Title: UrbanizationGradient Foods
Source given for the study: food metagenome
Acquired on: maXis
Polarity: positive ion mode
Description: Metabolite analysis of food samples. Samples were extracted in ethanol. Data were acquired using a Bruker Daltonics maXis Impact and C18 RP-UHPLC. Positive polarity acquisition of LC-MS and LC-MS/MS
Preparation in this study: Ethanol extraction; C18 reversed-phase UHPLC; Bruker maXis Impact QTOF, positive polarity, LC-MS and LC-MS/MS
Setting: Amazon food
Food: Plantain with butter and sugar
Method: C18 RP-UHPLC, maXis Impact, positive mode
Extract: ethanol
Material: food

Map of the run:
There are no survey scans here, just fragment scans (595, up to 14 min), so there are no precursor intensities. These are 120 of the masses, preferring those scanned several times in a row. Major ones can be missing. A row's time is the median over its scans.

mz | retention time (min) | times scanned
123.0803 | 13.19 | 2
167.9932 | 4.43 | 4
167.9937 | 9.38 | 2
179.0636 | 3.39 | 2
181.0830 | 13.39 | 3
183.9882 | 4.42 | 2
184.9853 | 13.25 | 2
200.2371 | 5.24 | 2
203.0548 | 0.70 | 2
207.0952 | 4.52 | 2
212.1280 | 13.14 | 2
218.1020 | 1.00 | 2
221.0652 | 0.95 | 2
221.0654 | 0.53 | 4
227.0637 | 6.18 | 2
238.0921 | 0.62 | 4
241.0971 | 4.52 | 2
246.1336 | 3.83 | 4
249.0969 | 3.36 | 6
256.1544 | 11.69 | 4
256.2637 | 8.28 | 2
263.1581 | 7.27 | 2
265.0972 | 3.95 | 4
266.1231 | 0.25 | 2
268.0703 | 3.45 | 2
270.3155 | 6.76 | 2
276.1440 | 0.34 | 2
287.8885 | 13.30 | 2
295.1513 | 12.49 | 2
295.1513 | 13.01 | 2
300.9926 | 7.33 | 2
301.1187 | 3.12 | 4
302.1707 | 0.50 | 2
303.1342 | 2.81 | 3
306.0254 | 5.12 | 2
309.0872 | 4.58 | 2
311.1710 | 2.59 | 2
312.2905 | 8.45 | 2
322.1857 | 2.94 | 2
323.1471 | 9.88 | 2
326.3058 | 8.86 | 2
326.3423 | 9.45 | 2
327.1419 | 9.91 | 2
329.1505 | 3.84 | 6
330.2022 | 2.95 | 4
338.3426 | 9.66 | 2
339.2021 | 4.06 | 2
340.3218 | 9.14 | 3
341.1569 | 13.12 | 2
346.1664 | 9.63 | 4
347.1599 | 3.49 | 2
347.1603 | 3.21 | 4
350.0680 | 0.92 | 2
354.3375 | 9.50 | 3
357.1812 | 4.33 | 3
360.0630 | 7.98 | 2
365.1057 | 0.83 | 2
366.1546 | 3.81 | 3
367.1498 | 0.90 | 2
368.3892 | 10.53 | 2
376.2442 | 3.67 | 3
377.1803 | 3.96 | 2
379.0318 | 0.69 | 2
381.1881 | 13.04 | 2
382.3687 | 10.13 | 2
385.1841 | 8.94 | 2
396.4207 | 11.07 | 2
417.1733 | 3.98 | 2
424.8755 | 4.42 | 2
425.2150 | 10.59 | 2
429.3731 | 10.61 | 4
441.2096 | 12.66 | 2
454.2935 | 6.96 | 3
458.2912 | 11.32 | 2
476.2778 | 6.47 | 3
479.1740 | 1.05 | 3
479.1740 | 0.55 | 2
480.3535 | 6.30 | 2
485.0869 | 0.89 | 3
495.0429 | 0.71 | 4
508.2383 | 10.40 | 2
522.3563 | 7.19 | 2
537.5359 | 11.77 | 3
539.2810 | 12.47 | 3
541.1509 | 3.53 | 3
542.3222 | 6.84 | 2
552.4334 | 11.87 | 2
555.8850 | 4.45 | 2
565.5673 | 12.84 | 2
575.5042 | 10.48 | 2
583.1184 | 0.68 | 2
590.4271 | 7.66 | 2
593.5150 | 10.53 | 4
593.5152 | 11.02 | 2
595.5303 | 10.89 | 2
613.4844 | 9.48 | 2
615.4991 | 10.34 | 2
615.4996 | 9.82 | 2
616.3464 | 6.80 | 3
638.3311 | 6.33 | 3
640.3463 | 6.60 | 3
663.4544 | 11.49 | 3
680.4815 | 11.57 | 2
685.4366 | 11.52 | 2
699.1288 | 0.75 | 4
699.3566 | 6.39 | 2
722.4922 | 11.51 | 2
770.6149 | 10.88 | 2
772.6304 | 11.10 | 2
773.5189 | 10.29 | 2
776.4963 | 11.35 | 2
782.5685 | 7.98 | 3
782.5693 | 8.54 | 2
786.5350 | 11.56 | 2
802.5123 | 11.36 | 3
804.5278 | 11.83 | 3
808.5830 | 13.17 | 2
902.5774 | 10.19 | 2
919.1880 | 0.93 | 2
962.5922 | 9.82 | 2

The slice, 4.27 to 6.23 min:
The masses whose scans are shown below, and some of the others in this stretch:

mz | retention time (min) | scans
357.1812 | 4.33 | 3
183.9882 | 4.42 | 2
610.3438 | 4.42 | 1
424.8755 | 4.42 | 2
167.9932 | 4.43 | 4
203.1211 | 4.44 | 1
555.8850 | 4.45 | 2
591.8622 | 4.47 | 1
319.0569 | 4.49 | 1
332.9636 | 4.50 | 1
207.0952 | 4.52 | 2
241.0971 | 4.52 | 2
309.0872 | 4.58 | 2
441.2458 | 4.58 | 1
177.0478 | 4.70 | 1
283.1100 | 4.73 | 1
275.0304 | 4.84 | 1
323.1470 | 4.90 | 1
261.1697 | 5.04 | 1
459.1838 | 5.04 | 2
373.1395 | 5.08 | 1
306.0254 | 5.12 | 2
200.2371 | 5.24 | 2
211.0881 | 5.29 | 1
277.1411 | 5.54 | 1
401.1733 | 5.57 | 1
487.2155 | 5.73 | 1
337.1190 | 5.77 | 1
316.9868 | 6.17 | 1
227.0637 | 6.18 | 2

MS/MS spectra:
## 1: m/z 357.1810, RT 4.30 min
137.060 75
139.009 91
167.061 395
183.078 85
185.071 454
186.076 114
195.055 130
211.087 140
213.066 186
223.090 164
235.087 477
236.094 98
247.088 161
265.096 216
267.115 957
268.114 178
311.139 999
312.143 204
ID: Ion C20H25N2O4+, likely [M+H]+ of C20H24N2O4; structure open.

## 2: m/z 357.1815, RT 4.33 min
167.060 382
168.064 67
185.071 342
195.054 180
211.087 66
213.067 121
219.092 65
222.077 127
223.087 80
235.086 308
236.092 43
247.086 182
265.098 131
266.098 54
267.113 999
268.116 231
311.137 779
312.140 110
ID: Ion C20H25N2O4+, likely [M+H]+ of C20H24N2O4; structure open.

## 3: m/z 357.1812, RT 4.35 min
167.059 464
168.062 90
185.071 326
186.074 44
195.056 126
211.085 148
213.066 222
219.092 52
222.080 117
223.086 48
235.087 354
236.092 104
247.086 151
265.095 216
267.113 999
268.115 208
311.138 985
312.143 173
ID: Ion C20H25N2O4+, likely [M+H]+ of C20H24N2O4; structure open. Confidence 0.99. Class: Harmala alkaloids.
Peak assignments:
- 167.059 C8H9NO3+•
- 185.071 C11H9N2O+
- 195.056 C12H7N2O+
- 211.085 C13H11N2O+
- 213.066 C12H9N2O2+
- 222.080 C14H10N2O+•
- 267.113 C16H15N2O2+
- 311.138 C18H19N2O3+

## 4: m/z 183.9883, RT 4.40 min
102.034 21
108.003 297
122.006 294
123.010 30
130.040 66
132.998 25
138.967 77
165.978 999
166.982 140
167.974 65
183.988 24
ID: [M+H]+ of C7H5NOS2; best candidate, uncertain: 2-hydroxysulfanyl-1,3-benzothiazole, OSc1nc2ccccc2s1. Confidence 0.60.
Peak assignments:
- 108.003 C6H4S+•
- 122.006 C6H4NS+
- 165.978 C7H4NS2+
- 183.988 precursor
Ranked candidates for C7H5NOS2 [M+H]+:
- 60% 2-hydroxysulfanyl-1,3-benzothiazole, OSc1nc2ccccc2s1
- 40% none of these

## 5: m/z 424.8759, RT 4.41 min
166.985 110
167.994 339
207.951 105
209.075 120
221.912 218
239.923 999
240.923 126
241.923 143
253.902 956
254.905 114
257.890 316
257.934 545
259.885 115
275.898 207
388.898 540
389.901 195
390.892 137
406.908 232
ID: Reads as inorganic or metal-containing ion. Confidence 0.80.

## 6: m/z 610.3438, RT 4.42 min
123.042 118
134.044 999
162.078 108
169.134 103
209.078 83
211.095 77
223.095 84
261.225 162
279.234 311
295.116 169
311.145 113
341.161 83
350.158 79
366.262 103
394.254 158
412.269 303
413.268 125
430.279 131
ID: Neutral losses: C6H12O6 to 430.279. Low-mass fragments fit 169.134 C9H17N2O+. No confident formula. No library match.

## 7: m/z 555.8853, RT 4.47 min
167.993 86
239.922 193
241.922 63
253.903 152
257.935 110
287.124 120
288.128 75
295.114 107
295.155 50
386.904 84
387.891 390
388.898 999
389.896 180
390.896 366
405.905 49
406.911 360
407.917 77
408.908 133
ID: Reads as inorganic or metal-containing ion. Confidence 0.80.

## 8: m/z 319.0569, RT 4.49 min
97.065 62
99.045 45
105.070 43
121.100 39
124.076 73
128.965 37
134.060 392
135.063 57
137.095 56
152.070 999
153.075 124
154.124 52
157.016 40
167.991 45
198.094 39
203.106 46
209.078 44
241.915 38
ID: Candidate ion formulas, none certain: C9H16N2NaO7S+, score 0.37. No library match.

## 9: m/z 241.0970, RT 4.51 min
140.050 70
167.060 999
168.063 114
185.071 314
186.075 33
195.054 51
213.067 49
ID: [M+H]+ of C14H12N2O2; best candidate, uncertain: CCOC(=O)c1cc2c(cn1)[nH]c1ccccc12. Confidence 0.69. Class: Indoles and derivatives.
Peak assignments:
- 140.050 C10H6N+
- 167.060 C11H7N2+
- 185.071 C11H9N2O+
- 195.054 C12H7N2O+
- 213.067 C12H9N2O2+
Ranked candidates for C14H12N2O2 [M+H]+:
- 69% CCOC(=O)c1cc2c(cn1)[nH]c1ccccc12
- 14% 1-Ethoxycarbonyl-beta-carboline, CCOC(=O)c1nccc2c1[nH]c1ccccc12
- 17% none of these

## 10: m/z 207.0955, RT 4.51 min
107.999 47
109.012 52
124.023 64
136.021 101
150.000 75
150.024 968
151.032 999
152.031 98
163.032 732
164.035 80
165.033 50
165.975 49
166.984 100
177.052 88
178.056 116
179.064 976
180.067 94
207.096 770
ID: [M+H]+ of C11H14N2S; best candidate, uncertain: N,N-diethyl-1,3-benzothiazol-2-amine, CCN(CC)c1nc2ccccc2s1. Confidence 0.66. Class: Benzothiazoles.
Peak assignments:
- 136.021 C7H6NS+
- 150.024 C7H6N2S+•
- 151.032 C7H7N2S+
- 163.032 C8H7N2S+
- 178.056 C9H10N2S+•
- 179.064 C9H11N2S+
- 207.096 precursor
Ranked candidates for C11H14N2S [M+H]+:
- 66% N,N-diethyl-1,3-benzothiazol-2-amine, CCN(CC)c1nc2ccccc2s1
- 34% none of these

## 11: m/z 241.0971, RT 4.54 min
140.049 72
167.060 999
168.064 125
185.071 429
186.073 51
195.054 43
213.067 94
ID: [M+H]+ of C14H12N2O2; best candidate, uncertain: CCOC(=O)c1cc2c(cn1)[nH]c1ccccc12. Confidence 0.70. Class: Indoles and derivatives.
Peak assignments:
- 140.049 C10H6N+
- 167.060 C11H7N2+
- 185.071 C11H9N2O+
- 195.054 C12H7N2O+
- 213.067 C12H9N2O2+
Ranked candidates for C14H12N2O2 [M+H]+:
- 70% CCOC(=O)c1cc2c(cn1)[nH]c1ccccc12
- 14% 1-Ethoxycarbonyl-beta-carboline, CCOC(=O)c1nccc2c1[nH]c1ccccc12
- 16% none of these

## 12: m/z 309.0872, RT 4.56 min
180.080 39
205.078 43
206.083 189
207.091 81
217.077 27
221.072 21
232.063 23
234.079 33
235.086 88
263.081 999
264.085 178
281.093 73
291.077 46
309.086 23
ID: [M+H]+ of C17H12N2O4, probably Flazin, O=C(O)c1cc2c([nH]c3ccccc32)c(-c2ccc(CO)o2)n1. Confidence 0.81. Class: Harmala alkaloids.
Peak assignments:
- 206.083 C14H10N2+•
- 207.091 C14H11N2+
- 235.086 C15H11N2O+
- 263.081 C16H11N2O2+
- 281.093 C16H13N2O3+
- 291.077 C17H11N2O3+
- 309.086 precursor
Ranked candidates for C17H12N2O4 [M+H]+:
- 81% Flazin, O=C(O)c1cc2c([nH]c3ccccc32)c(-c2ccc(CO)o2)n1
- 19% none of these

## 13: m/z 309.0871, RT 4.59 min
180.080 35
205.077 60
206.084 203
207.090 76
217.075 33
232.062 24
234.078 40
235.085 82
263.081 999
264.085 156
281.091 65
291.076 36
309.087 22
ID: [M+H]+ of C17H12N2O4, probably Flazin, O=C(O)c1cc2c([nH]c3ccccc32)c(-c2ccc(CO)o2)n1. Confidence 0.81. Class: Harmala alkaloids.
Peak assignments:
- 205.077 C14H9N2+
- 206.084 C14H10N2+•
- 235.085 C15H11N2O+
- 263.081 C16H11N2O2+
- 281.091 C16H13N2O3+
- 309.087 precursor
Ranked candidates for C17H12N2O4 [M+H]+:
- 81% Flazin, O=C(O)c1cc2c([nH]c3ccccc32)c(-c2ccc(CO)o2)n1
- 19% none of these

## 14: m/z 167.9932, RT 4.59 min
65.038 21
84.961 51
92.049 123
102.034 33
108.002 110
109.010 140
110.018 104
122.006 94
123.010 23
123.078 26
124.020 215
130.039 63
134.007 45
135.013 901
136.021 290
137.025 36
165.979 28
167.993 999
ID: [M+H]+ of C7H5NS2; best candidate, uncertain: 2-Mercaptobenzothiazole, Sc1nc2ccccc2s1. Confidence 0.61. Class: Benzothiazoles.
Peak assignments:
- 92.049 C6H6N+
- 108.002 C6H4S+•
- 109.010 C6H5S+
- 110.018 C6H6S+•
- 122.006 C6H4NS+
- 134.007 C7H4NS+
- 135.013 C7H5NS+•
- 167.993 precursor
Ranked candidates for C7H5NS2 [M+H]+:
- 61% 2-Mercaptobenzothiazole, Sc1nc2ccccc2s1
- 39% none of these

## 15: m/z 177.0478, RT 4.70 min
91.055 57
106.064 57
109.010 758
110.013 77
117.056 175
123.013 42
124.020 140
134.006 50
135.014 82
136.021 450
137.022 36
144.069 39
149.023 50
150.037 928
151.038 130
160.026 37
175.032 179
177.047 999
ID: Ion formula C9H9N2S+; adduct and structure open. Confidence 0.93. Class: Benzothiazoles. May be an in-source fragment.
Peak assignments:
- 109.010 C6H5S+
- 134.006 C7H4NS+
- 136.021 C7H6NS+
- 150.037 C8H8NS+
- 177.047 precursor

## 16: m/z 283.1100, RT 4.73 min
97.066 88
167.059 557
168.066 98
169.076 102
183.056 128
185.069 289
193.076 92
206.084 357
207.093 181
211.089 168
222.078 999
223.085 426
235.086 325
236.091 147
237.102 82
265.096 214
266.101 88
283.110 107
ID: Ion C16H15N2O3+, likely [M+H]+ of C16H14N2O3; structure open. Confidence 0.81.
Peak assignments:
- 97.066 C6H9O+
- 167.059 C11H7N2+
- 168.066 C8H10NO3+
- 169.076 C11H9N2+
- 183.056 C11H7N2O+
- 193.076 C13H9N2+
- 206.084 C14H10N2+•
- 207.093 C14H11N2+
- 222.078 C14H10N2O+•
- 235.086 C15H11N2O+
- 237.102 C15H13N2O+
- 265.096 C16H13N2O2+
- 283.110 precursor
Ranked candidates:
- 13% O=C(CO)CCC(=O)c1nccc2c1[nH]c1ccccc12 as [M+H]+ (in silico)
- 7% 3,4,5-trihydroxy-1-(9H-pyrido[3,4-b]indol-1-yl)pentan-1-one, O=C(CC(O)C(O)CO)c1nccc2c1[nH]c1ccccc12 as [M+H-H2O]+
- 3% OCC(O)C1C=C(O)c2nccc3c4ccccc4n1c23 as [M+H]+ (in silico)
- 77% none of these

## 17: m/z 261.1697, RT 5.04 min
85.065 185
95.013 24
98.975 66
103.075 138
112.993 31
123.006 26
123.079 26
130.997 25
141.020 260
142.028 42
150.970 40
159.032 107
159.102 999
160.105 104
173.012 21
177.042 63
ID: Ion C13H25O5+, likely [M+H]+ of C13H24O5; structure open. Confidence 0.97. Class: Glycerolipids.
Peak assignments:
- 85.065 C5H9O+
- 103.075 C5H11O2+
- 159.102 C8H15O3+

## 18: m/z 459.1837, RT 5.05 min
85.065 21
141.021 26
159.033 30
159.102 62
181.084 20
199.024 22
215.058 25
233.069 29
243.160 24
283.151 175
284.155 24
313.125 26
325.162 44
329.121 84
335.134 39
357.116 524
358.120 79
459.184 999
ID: Ion C19H32NaO11+, likely [M+Na]+ of C19H32O11; structure open. Confidence 0.98.
Peak assignments:
- 159.102 C8H15O3+
- 199.024 C8H7O6+
- 243.160 C13H23O4+
- 283.151 C13H24NaO5+
- 313.125 C13H22NaO7+
- 325.162 C15H26NaO6+
- 329.121 C13H22NaO8+
- 335.134 C14H23O9+
- 357.116 C14H22NaO9+
- 459.184 precursor

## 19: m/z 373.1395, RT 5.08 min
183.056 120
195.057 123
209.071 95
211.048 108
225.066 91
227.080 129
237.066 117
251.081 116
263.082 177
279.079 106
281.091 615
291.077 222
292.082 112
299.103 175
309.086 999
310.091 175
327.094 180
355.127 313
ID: Neutral losses: H2O to 355.127, C6H10O4 to 227.080. Candidate ion formulas, none certain: C19H21N2O6+, score 0.90. Top candidate: [M+H]+ of C19H20N2O6. Under C19H21N2O6+: assigned product ions: 355.127 C19H19N2O5+, 309.086 C17H13N2O4+, 299.103 C16H15N2O4+, 292.082 C14H14NO6+, 291.077 C17H11N2O3+, 281.091 C16H13N2O3+, 263.082 C16H11N2O2+, 251.081 C15H11N2O2+, 237.066 C14H9N2O2+, 225.066 C13H9N2O2+, 209.071 C13H9N2O+, 183.056 C11H7N2O+. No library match.

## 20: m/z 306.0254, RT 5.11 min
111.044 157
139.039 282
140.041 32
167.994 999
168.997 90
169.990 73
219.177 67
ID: Ion C14H12NO3S2+, likely [M+H]+ of C14H11NO3S2; structure open. Confidence 0.77. Class: Benzothiazoles.
Peak assignments:
- 111.044 C6H7O2+
- 139.039 C7H7O3+
- 167.994 C7H6NS2+
- 169.990 C6H4NO3S+

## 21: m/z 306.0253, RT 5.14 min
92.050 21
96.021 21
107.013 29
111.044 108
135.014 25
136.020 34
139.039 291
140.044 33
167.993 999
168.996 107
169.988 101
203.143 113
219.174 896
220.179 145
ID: Ion C14H12NO3S2+, likely [M+H]+ of C14H11NO3S2; structure open. Confidence 0.76. Class: Benzothiazoles.
Peak assignments:
- 111.044 C6H7O2+
- 139.039 C7H7O3+
- 167.993 C7H6NS2+

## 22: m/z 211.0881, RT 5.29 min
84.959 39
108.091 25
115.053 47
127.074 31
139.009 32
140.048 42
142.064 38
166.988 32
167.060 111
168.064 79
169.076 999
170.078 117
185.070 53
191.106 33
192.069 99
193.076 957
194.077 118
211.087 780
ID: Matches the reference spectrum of 1-acetyl beta carboline. Formula C13H10N2O, ion [M+H]+, structure CC(=O)c1nccc2c1[nH]c1ccccc12. Belongs to Alkaloids and derivatives > Harmala alkaloids.
Peak assignments:
- 167.060 C11H7N2+
- 169.076 C11H9N2+
- 185.070 C11H9N2O+
- 193.076 C13H9N2+
- 211.087 precursor

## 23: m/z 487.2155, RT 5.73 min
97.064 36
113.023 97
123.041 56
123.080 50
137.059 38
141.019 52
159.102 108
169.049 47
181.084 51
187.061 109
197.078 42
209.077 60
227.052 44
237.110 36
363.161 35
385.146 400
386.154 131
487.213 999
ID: Ion C21H36NaO11+, likely [M+Na]+ of C21H36O11; structure open. Confidence 0.77.
Peak assignments:
- 97.064 C6H9O+
- 113.023 C5H5O3+
- 123.080 C8H11O+
- 137.059 C8H9O2+
- 159.102 C8H15O3+
- 169.049 C8H9O4+
- 181.084 C8H14NaO3+
- 187.061 C8H11O5+
- 197.078 C8H14NaO4+
- 227.052 C8H12NaO6+
- 237.110 C11H18NaO4+
- 363.161 C14H28NaO9+
- 385.146 C16H26NaO9+
- 487.213 precursor
Ranked candidates for C21H36O11 [M+Na]+:
- 32% CC(C)CC(=O)OC1OCC(COC2OC(CO)C(O)C(O)C2O)C2CC(O)C(C)(O)C12
- 68% none of these

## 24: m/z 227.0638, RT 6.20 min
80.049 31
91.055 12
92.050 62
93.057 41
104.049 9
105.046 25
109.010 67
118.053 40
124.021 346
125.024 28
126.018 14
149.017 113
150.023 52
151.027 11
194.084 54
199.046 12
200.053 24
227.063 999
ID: [M+H]+ of C13H10N2S; best candidate, uncertain: N-phenyl-1,3-benzothiazol-2-amine, c1ccc(Nc2nc3ccccc3s2)cc1. Confidence 0.56. Class: Benzothiazoles.
Peak assignments:
- 80.049 C5H6N+
- 92.050 C6H6N+
- 93.057 C6H7N+•
- 109.010 C6H5S+
- 118.053 C7H6N2+•
- 124.021 C6H6NS+
- 149.017 C7H5N2S+
- 194.084 C13H10N2+•
- 200.053 C12H10NS+
- 227.063 precursor
Ranked candidates for C13H10N2S [M+H]+:
- 56% N-phenyl-1,3-benzothiazol-2-amine, c1ccc(Nc2nc3ccccc3s2)cc1
- 44% none of these

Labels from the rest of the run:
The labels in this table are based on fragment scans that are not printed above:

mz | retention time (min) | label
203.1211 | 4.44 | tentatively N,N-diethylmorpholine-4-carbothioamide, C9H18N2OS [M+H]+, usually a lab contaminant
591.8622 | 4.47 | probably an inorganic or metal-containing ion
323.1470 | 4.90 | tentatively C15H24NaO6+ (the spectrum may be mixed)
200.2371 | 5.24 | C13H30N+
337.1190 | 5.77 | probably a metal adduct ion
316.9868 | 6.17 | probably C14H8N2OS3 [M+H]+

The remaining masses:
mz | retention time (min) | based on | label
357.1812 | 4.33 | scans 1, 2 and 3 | probably C20H24N2O4 [M+H]+
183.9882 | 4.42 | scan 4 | tentatively 2-hydroxysulfanyl-1,3-benzothiazole, C7H5NOS2 [M+H]+, usually a lab contaminant
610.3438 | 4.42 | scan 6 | unlabelled
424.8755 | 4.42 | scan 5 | probably an inorganic or metal-containing ion
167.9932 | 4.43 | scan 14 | tentatively 2-Mercaptobenzothiazole, C7H5NS2 [M+H]+, usually a lab contaminant
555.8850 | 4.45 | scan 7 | probably an inorganic or metal-containing ion
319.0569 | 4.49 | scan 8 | unlabelled
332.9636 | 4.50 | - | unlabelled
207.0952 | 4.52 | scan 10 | tentatively N,N-diethyl-1,3-benzothiazol-2-amine, C11H14N2S [M+H]+, usually a lab contaminant
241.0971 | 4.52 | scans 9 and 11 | tentatively CCOC(=O)c1cc2c(cn1)[nH]c1ccccc12, C14H12N2O2 [M+H]+
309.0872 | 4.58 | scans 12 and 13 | likely Flazin, C17H12N2O4 [M+H]+
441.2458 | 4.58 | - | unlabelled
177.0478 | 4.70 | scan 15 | C9H9N2S+
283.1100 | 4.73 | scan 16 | probably C16H14N2O3 [M+H]+
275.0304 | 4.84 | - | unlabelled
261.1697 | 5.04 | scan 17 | probably C13H24O5 [M+H]+
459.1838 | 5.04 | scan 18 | probably C19H32O11 [M+Na]+
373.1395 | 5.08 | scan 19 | unlabelled
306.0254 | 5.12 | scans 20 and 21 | probably C14H11NO3S2 [M+H]+
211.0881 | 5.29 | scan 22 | putatively 1-acetyl beta carboline, C13H10N2O [M+H]+
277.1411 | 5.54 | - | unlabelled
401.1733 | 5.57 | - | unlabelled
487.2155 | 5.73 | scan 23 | probably C21H36O11 [M+Na]+
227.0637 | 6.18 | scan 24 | tentatively N-phenyl-1,3-benzothiazol-2-amine, C13H10N2S [M+H]+, usually a lab contaminant